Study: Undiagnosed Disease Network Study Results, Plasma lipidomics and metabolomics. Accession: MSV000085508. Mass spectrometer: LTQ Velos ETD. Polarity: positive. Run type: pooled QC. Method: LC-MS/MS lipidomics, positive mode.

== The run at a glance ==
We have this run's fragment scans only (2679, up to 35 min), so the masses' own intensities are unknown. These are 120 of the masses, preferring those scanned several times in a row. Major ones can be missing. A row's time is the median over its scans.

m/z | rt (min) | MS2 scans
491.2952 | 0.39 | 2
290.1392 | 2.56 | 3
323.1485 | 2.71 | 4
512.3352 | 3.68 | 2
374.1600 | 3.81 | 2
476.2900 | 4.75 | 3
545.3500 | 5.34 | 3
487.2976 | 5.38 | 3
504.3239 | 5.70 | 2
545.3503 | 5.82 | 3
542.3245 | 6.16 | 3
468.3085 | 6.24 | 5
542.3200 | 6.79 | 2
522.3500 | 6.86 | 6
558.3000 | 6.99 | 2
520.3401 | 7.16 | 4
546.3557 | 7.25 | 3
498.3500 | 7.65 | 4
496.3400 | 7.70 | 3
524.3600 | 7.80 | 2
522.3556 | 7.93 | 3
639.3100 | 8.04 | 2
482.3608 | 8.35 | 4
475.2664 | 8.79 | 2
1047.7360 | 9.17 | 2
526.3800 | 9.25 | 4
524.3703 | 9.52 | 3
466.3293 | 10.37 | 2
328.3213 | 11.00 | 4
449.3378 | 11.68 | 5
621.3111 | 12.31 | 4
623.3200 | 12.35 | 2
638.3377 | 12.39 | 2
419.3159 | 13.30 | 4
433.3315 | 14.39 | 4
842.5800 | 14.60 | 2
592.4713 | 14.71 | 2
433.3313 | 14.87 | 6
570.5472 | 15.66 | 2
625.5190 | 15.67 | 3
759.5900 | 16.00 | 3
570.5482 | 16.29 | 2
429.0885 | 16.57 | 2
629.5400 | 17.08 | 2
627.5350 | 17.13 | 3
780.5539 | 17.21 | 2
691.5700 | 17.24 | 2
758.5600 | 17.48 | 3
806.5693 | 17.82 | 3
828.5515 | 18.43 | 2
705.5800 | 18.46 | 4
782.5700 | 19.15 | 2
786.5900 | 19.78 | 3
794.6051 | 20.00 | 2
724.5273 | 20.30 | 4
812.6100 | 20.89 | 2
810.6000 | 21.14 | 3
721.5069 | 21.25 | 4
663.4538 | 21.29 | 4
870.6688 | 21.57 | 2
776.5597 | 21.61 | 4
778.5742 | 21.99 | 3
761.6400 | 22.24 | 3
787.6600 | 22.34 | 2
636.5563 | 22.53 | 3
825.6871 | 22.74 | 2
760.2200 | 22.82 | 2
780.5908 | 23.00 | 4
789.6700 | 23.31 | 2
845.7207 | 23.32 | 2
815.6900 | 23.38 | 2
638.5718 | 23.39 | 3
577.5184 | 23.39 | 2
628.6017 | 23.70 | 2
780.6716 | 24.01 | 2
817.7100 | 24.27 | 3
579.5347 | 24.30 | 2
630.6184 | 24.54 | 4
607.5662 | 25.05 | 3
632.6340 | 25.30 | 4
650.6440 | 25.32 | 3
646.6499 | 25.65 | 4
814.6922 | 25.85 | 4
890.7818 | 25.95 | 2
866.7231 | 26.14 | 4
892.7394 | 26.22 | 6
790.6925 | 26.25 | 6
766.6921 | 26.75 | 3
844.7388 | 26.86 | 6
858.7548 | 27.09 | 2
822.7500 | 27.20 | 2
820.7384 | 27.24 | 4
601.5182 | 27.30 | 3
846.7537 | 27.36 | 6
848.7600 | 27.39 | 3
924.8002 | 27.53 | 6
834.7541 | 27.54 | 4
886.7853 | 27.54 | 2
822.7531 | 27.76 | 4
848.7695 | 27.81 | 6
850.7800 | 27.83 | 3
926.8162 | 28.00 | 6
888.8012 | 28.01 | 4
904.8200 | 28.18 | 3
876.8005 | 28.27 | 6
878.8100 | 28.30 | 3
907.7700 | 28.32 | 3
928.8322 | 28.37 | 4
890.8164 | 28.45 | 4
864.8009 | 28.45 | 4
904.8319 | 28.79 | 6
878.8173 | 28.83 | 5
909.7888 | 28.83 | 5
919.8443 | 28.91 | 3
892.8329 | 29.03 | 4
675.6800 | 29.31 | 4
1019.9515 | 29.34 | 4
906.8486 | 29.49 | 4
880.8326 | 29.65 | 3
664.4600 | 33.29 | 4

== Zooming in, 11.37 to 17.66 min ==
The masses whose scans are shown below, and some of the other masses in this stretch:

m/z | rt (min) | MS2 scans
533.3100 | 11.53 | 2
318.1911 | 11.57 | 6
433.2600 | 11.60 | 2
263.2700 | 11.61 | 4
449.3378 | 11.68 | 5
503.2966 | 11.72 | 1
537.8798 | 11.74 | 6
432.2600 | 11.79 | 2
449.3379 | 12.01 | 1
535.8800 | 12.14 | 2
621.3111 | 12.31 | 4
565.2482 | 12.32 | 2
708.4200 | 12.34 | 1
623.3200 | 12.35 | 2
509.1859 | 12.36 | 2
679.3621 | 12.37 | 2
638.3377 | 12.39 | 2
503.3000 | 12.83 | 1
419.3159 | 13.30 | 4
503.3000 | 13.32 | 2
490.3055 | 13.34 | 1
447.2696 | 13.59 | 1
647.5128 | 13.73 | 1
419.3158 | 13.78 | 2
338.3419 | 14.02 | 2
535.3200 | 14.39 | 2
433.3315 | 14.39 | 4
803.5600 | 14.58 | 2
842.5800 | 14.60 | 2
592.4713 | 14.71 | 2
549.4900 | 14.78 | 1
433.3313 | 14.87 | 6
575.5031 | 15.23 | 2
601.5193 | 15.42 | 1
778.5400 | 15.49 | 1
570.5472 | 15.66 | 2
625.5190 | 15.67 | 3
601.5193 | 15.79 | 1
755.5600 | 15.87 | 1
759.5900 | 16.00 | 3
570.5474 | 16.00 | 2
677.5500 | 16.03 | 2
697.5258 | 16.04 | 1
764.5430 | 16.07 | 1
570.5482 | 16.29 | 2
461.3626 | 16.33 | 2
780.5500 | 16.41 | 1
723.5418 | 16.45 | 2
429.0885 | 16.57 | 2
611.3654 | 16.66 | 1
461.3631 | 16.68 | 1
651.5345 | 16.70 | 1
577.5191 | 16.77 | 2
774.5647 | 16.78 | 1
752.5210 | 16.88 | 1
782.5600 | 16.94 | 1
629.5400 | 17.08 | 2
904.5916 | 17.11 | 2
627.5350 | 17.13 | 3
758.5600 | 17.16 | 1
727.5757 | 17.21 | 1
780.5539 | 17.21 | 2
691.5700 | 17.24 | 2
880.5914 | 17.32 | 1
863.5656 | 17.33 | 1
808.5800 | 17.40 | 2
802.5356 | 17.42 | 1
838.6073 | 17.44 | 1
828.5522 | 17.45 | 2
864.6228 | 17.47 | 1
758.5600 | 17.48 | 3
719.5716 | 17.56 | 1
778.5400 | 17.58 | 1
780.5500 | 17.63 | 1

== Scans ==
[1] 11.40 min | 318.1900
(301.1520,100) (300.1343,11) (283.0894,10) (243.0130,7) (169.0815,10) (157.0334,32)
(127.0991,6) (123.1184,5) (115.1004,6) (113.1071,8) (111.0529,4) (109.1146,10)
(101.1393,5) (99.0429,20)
Tentative composition C15H28NO6+. This scan alone may not settle the call.

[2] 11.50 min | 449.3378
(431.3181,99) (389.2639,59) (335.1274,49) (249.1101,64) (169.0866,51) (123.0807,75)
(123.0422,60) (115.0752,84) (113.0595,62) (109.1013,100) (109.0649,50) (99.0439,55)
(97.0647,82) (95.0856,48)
Tentative composition C26H45N2O4+. This scan alone may not settle the call.

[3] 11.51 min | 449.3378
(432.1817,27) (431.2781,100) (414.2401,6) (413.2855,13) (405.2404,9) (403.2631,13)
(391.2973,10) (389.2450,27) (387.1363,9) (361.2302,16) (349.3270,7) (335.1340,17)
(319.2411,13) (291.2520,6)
Tentative composition C26H45N2O4+. This scan alone may not settle the call.

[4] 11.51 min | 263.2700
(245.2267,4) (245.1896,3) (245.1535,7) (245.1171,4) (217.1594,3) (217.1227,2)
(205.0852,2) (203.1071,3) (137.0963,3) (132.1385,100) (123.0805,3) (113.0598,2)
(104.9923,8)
Tentative composition C14H35N2O2+. Estimated probability 0.74.
Peak formulas, by exact mass: 132.1385 C7H18NO+ (loss of C7H17NO)

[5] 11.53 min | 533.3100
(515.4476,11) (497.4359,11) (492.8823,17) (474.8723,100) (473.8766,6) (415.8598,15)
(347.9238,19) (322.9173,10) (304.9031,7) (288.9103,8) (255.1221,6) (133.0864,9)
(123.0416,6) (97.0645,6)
Tentative composition C30H45O8+. This scan alone may not settle the call. Some main peaks are unassigned, so the spectrum may be mixed.

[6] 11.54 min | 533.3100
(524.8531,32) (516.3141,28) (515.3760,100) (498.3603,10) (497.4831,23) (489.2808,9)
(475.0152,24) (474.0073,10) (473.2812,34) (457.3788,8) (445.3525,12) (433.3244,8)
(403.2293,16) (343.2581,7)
Tentative composition C30H45O8+. This scan alone may not settle the call.

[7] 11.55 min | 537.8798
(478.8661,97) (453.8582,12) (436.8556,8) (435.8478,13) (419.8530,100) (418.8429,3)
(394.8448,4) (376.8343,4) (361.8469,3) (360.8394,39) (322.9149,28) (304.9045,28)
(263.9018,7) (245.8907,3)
Reads as inorganic or metal-containing ion. Estimated probability 0.80.

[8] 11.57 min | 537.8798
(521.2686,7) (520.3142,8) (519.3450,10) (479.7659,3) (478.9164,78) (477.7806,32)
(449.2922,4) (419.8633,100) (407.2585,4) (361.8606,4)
Reads as inorganic or metal-containing ion. Estimated probability 0.80.

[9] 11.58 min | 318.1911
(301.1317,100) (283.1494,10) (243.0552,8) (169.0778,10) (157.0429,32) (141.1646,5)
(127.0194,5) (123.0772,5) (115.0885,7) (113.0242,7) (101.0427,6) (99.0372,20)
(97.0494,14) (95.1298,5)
Composition C15H28NO6+; not identified further. This scan alone may not settle the call. Some main peaks are unassigned, so the spectrum may be mixed.

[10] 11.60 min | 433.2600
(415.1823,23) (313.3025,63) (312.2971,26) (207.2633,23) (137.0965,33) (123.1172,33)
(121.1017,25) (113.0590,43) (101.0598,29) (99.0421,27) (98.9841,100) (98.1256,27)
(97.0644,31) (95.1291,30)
Small ions: 137.0965 C9H13O+, 123.1172 C9H15+, 121.1017 C9H13+, 101.0598 C5H9O2+.

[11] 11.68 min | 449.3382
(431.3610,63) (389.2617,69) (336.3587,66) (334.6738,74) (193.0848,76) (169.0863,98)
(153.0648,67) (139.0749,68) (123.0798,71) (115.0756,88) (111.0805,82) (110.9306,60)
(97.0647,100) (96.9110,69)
Tentative composition C26H45N2O4+. This scan alone may not settle the call.

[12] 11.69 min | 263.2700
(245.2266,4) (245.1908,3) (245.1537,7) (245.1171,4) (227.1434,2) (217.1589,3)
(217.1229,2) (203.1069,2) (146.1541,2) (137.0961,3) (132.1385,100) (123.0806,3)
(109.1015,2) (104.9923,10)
Tentative composition C14H35N2O2+. Estimated probability 0.74.
Peak formulas, by exact mass: 132.1385 C7H18NO+ (loss of C7H17NO)

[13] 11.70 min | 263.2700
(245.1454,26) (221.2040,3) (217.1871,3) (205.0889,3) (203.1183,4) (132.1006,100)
Tentative composition C14H35N2O2+. This scan alone may not settle the call.

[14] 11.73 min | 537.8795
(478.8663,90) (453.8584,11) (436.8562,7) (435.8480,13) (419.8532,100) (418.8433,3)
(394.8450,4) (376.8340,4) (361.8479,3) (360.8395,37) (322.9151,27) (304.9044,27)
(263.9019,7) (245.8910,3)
Reads as inorganic or metal-containing ion. Estimated probability 0.80.

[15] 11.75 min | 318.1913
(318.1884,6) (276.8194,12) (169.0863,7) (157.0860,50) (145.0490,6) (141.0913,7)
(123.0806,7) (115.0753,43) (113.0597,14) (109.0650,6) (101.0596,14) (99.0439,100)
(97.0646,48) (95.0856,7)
Ion C15H28NO6+, likely [M+NH4]+ of C15H24O6; structure open. Estimated probability 0.87.
Chance of each structure for C15H24O6 [M+NH4]+: CC=COC1C(C2COC(C)(C)O2)OC2OC(C)(C)OC21: 11%; not listed: 89%
Peak formulas, by exact mass: 318.1884 C15H28NO6+ precursor; 169.0863 C9H13O3+ (loss of C6H15NO3); 157.0860 C8H13O3+ (loss of C7H15NO3); 145.0490 C6H9O4+ (loss of C9H19NO2); 141.0913 C8H13O2+ (loss of C7H15NO4); 123.0806 C8H11O+ (loss of C7H17NO5); 115.0753 C6H11O2+; 113.0597 C6H9O2+; 109.0650 C7H9O+; 101.0596 C5H9O2+; 99.0439 C5H7O2+; 97.0646 C6H9O+; 95.0856 C7H11+

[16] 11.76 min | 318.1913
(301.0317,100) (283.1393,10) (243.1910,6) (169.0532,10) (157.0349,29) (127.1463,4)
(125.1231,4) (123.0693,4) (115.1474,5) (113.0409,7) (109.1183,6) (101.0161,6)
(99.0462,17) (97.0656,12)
Composition C15H28NO6+; not identified further. This scan alone may not settle the call. Some main peaks are unassigned, so the spectrum may be mixed.

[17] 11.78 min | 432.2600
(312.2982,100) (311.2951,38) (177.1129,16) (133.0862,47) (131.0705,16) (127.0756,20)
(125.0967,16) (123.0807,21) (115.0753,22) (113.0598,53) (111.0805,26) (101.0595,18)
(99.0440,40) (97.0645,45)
Small ions: 133.0862 C6H13O3+, 131.0705 C6H11O3+, 127.0756 C7H11O2+, 125.0967 C8H13O+, 123.0807 C8H11O+, 115.0753 C6H11O2+, 113.0598 C6H9O2+, 111.0805 C7H11O+, 99.0440 C5H7O2+. Often a marker: 133.0862 (polyethylene glycol unit); isomers are possible.

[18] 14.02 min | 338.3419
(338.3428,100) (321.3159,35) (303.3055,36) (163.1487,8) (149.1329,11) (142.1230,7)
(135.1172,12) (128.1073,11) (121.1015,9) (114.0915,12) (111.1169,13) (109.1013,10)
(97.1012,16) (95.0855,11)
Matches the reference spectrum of FA 22:1 amide: C22H43NO, ion [M+H]+. Double-bond position and branching are not determined.
Peak formulas, by exact mass: 338.3428 C22H44NO+ precursor; 321.3159 C22H41O+ (loss of NH3); 303.3055 C22H39+ (loss of H2O + NH3); 163.1487 C12H19+; 149.1329 C11H17+; 142.1230 C8H16NO+ (loss of C14H28); 135.1172 C10H15+; 128.1073 C7H14NO+; 121.1015 C9H13+; 114.0915 C6H12NO+; 111.1169 C8H15+; 109.1013 C8H13+; 97.1012 C7H13+

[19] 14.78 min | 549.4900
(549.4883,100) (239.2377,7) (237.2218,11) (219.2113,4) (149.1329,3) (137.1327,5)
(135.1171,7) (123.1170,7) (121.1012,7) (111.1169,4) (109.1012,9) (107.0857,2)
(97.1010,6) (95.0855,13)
Ion C35H65O4+, likely [M+H-H2O]+ of C35H66O5; structure open. Estimated probability 0.92. Class: Glycerolipids.
Peak formulas, by exact mass: 549.4883 C35H65O4+ precursor; 239.2377 C16H31O+; 237.2218 C16H29O+; 219.2113 C16H27+; 149.1329 C11H17+; 137.1327 C10H17+; 135.1171 C10H15+; 123.1170 C9H15+; 121.1012 C9H13+; 111.1169 C8H15+; 109.1012 C8H13+; 107.0857 C8H11+; 97.1010 C7H13+; 95.0855 C7H11+

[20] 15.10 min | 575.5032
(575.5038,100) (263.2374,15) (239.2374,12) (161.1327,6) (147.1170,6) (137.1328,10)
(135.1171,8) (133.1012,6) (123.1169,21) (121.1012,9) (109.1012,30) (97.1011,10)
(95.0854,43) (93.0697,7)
Composition C37H67O4+; not identified further. Estimated probability 0.99. Class: Glycerolipids.
Peak formulas, by exact mass: 575.5038 C37H67O4+ precursor; 263.2374 C18H31O+; 239.2374 C16H31O+; 161.1327 C12H17+; 147.1170 C11H15+; 137.1328 C10H17+; 135.1171 C10H15+; 133.1012 C10H13+; 123.1169 C9H15+; 121.1012 C9H13+; 109.1012 C8H13+; 97.1011 C7H13+; 95.0854 C7H11+; 93.0697 C7H9+

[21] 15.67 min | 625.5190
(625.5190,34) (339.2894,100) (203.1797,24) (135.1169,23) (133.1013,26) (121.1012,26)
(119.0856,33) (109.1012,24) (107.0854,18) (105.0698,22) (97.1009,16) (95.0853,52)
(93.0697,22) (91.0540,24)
Ion C41H69O4+, likely [M+H-H2O]+ of C41H70O5; structure open. Estimated probability 0.98.
Peak formulas, by exact mass: 625.5190 C41H69O4+ precursor; 339.2894 C21H39O3+; 203.1797 C15H23+; 135.1169 C10H15+; 133.1013 C10H13+; 121.1012 C9H13+; 119.0856 C9H11+; 109.1012 C8H13+; 107.0854 C8H11+; 105.0698 C8H9+; 97.1009 C7H13+; 95.0853 C7H11+; 93.0697 C7H9+; 91.0540 C7H7+

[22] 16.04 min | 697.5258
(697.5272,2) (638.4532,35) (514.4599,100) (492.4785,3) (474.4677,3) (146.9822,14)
[M+Na]+ of SM 32:1;O2, C37H75N2O6P. Estimated probability 0.97.
Peak formulas, by exact mass: 697.5272 C37H75N2NaO6P+ precursor; 638.4532 C34H66NNaO6P+ (loss of C3H9N); 146.9822 C2H5NaO4P+

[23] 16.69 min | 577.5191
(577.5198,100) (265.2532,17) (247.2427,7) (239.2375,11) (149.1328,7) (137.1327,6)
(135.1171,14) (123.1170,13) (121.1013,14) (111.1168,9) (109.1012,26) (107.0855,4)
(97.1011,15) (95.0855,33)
Composition C37H69O4+; not identified further. Estimated probability 1.00. Class: Glycerolipids.
Peak formulas, by exact mass: 577.5198 C37H69O4+ precursor; 265.2532 C18H33O+; 247.2427 C18H31+; 239.2375 C16H31O+; 149.1328 C11H17+; 137.1327 C10H17+; 135.1171 C10H15+; 123.1170 C9H15+; 121.1013 C9H13+; 111.1168 C8H15+; 109.1012 C8H13+; 107.0855 C8H11+; 97.1011 C7H13+; 95.0855 C7H11+

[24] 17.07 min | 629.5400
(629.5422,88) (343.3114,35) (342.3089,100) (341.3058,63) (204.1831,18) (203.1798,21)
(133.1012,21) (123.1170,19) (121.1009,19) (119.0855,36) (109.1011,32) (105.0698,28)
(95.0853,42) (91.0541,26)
Small ions: 133.1012 C10H13+, 123.1170 C9H15+, 121.1009 C9H13+, 119.0855 C9H11+, 109.1011 C8H13+, 105.0698 C8H9+, 95.0853 C7H11+, 91.0541 C7H7+. Often a marker: 91.0541 (benzyl or tropylium); isomers are possible.

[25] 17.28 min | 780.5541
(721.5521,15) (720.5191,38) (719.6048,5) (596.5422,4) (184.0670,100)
Tentative composition C44H79NO8P+. This scan alone may not settle the call. Some main peaks are unassigned, so the spectrum may be mixed.

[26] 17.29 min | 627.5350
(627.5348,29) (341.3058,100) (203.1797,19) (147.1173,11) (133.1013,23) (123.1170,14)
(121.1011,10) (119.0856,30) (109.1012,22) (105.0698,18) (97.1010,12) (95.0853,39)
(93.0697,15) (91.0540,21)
Tentative composition C41H71O4+.
Peak formulas, by exact mass: 627.5348 C41H71O4+ precursor; 341.3058 C21H41O3+; 203.1797 C15H23+; 147.1173 C11H15+; 133.1013 C10H13+; 123.1170 C9H15+; 121.1011 C9H13+; 119.0856 C9H11+; 109.1012 C8H13+; 105.0698 C8H9+; 97.1010 C7H13+; 95.0853 C7H11+; 93.0697 C7H9+; 91.0540 C7H7+

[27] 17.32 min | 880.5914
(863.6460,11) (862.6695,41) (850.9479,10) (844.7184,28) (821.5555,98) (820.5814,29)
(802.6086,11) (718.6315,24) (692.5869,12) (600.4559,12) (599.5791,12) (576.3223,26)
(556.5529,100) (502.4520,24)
Tentative composition C45H87NO13P+. This scan alone may not settle the call.

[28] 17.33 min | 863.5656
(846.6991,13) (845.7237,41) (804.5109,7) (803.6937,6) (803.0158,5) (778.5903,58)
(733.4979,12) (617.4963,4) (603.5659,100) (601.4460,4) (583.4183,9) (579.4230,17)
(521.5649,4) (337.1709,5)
Tentative composition C45H84O13P+. This scan alone may not settle the call.

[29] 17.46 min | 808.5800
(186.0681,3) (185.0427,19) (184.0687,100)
Tentative composition C46H81NO8P+. What was isolated is the M+2 isotope of that ion.

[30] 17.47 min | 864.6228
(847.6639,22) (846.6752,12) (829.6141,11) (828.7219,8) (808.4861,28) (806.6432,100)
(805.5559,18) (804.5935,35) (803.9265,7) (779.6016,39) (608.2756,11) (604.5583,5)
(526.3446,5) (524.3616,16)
Tentative composition C46H90NO11S+. This scan alone may not settle the call.

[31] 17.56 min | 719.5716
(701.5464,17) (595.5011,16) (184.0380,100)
Tentatively the lipid SM 34:1;O3 (C39H79N2O7P, [M+H]+). This scan alone may not settle the call. Estimated probability 0.62.
Peak formulas, by exact mass: 184.0380 C4H11NO5P+

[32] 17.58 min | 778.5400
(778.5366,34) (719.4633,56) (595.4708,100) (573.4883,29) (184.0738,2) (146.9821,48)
Tentative composition C42H78NNaO8P+. Estimated probability 0.51. Class: Glycerophospholipids.
Peak formulas, by exact mass: 778.5366 C42H78NNaO8P+ precursor; 719.4633 C39H69NaO8P+ (loss of C3H9N); 146.9821 C2H5NaO4P+

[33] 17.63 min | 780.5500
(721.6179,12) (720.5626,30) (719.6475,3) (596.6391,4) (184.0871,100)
Tentative composition C44H79NO8P+. This scan alone may not settle the call.

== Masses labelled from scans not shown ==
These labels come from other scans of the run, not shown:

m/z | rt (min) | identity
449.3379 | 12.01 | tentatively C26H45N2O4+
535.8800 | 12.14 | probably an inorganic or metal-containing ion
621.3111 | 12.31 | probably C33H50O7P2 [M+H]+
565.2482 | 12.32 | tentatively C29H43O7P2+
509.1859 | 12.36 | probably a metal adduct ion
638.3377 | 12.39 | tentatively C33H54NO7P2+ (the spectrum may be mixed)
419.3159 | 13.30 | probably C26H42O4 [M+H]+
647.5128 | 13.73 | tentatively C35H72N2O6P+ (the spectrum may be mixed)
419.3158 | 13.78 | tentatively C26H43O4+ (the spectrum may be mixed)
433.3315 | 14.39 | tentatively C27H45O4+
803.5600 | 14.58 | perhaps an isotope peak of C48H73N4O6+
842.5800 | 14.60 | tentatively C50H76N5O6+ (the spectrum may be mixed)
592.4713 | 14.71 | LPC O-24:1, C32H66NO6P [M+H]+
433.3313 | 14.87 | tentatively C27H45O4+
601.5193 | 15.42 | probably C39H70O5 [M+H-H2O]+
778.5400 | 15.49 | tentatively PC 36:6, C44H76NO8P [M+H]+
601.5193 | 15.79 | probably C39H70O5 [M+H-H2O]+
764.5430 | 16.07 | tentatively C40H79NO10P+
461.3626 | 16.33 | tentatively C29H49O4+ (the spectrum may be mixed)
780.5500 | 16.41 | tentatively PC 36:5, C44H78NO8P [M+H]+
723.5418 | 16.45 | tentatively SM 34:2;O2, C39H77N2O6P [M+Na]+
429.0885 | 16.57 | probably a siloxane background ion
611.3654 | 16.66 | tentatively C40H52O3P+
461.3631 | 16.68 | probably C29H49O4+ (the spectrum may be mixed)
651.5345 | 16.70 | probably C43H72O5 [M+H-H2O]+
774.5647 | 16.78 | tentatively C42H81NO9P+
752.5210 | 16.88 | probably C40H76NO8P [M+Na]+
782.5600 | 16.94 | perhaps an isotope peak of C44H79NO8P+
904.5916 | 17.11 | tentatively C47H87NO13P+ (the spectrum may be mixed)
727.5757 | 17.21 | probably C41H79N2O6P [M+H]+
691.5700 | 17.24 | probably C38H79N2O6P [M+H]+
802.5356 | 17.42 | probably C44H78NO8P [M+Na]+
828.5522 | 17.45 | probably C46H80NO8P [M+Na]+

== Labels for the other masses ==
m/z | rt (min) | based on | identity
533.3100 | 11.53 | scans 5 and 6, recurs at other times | tentatively C30H45O8+ (the spectrum may be mixed) (perhaps background, or a peak's tail)
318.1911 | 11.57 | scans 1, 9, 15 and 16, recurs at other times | probably C15H24O6 [M+NH4]+ (perhaps background, or a peak's tail)
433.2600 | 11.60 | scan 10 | unassigned
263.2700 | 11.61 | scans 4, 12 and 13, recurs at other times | tentatively C14H35N2O2+ (perhaps background, or a peak's tail)
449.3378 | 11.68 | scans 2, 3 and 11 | tentatively C26H45N2O4+
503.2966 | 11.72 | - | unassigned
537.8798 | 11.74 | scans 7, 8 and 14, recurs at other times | probably an inorganic or metal-containing ion (perhaps background, or a peak's tail)
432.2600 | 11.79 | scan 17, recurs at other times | unassigned (perhaps background, or a peak's tail)
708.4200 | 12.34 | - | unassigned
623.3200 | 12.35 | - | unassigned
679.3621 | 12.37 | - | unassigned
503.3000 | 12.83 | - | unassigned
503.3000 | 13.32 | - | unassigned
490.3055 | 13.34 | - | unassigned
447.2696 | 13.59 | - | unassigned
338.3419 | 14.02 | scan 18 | putatively FA 22:1 amide, C22H43NO [M+H]+, usually a lab contaminant
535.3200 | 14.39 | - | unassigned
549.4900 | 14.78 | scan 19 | probably C35H66O5 [M+H-H2O]+
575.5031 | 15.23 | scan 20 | C37H67O4+
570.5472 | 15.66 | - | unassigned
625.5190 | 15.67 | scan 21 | probably C41H70O5 [M+H-H2O]+
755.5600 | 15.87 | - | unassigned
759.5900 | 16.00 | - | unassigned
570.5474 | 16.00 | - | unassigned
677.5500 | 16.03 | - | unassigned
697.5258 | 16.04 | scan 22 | SM 32:1;O2, C37H75N2O6P [M+Na]+
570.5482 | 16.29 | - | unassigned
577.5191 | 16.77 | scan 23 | C37H69O4+
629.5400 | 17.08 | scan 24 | unassigned
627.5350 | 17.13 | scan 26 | tentatively C41H71O4+
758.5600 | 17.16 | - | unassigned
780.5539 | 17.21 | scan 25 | tentatively C44H79NO8P+ (the spectrum may be mixed)
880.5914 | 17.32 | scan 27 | tentatively C45H87NO13P+
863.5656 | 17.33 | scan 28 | tentatively C45H84O13P+
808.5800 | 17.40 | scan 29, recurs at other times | perhaps an isotope peak of C46H81NO8P+ (perhaps background, or a peak's tail)
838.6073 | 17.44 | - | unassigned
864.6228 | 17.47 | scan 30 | tentatively C46H90NO11S+
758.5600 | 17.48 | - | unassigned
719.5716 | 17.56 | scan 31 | tentatively SM 34:1;O3, C39H79N2O7P [M+H]+
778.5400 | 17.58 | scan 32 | tentatively C42H78NNaO8P+
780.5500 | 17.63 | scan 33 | tentatively C44H79NO8P+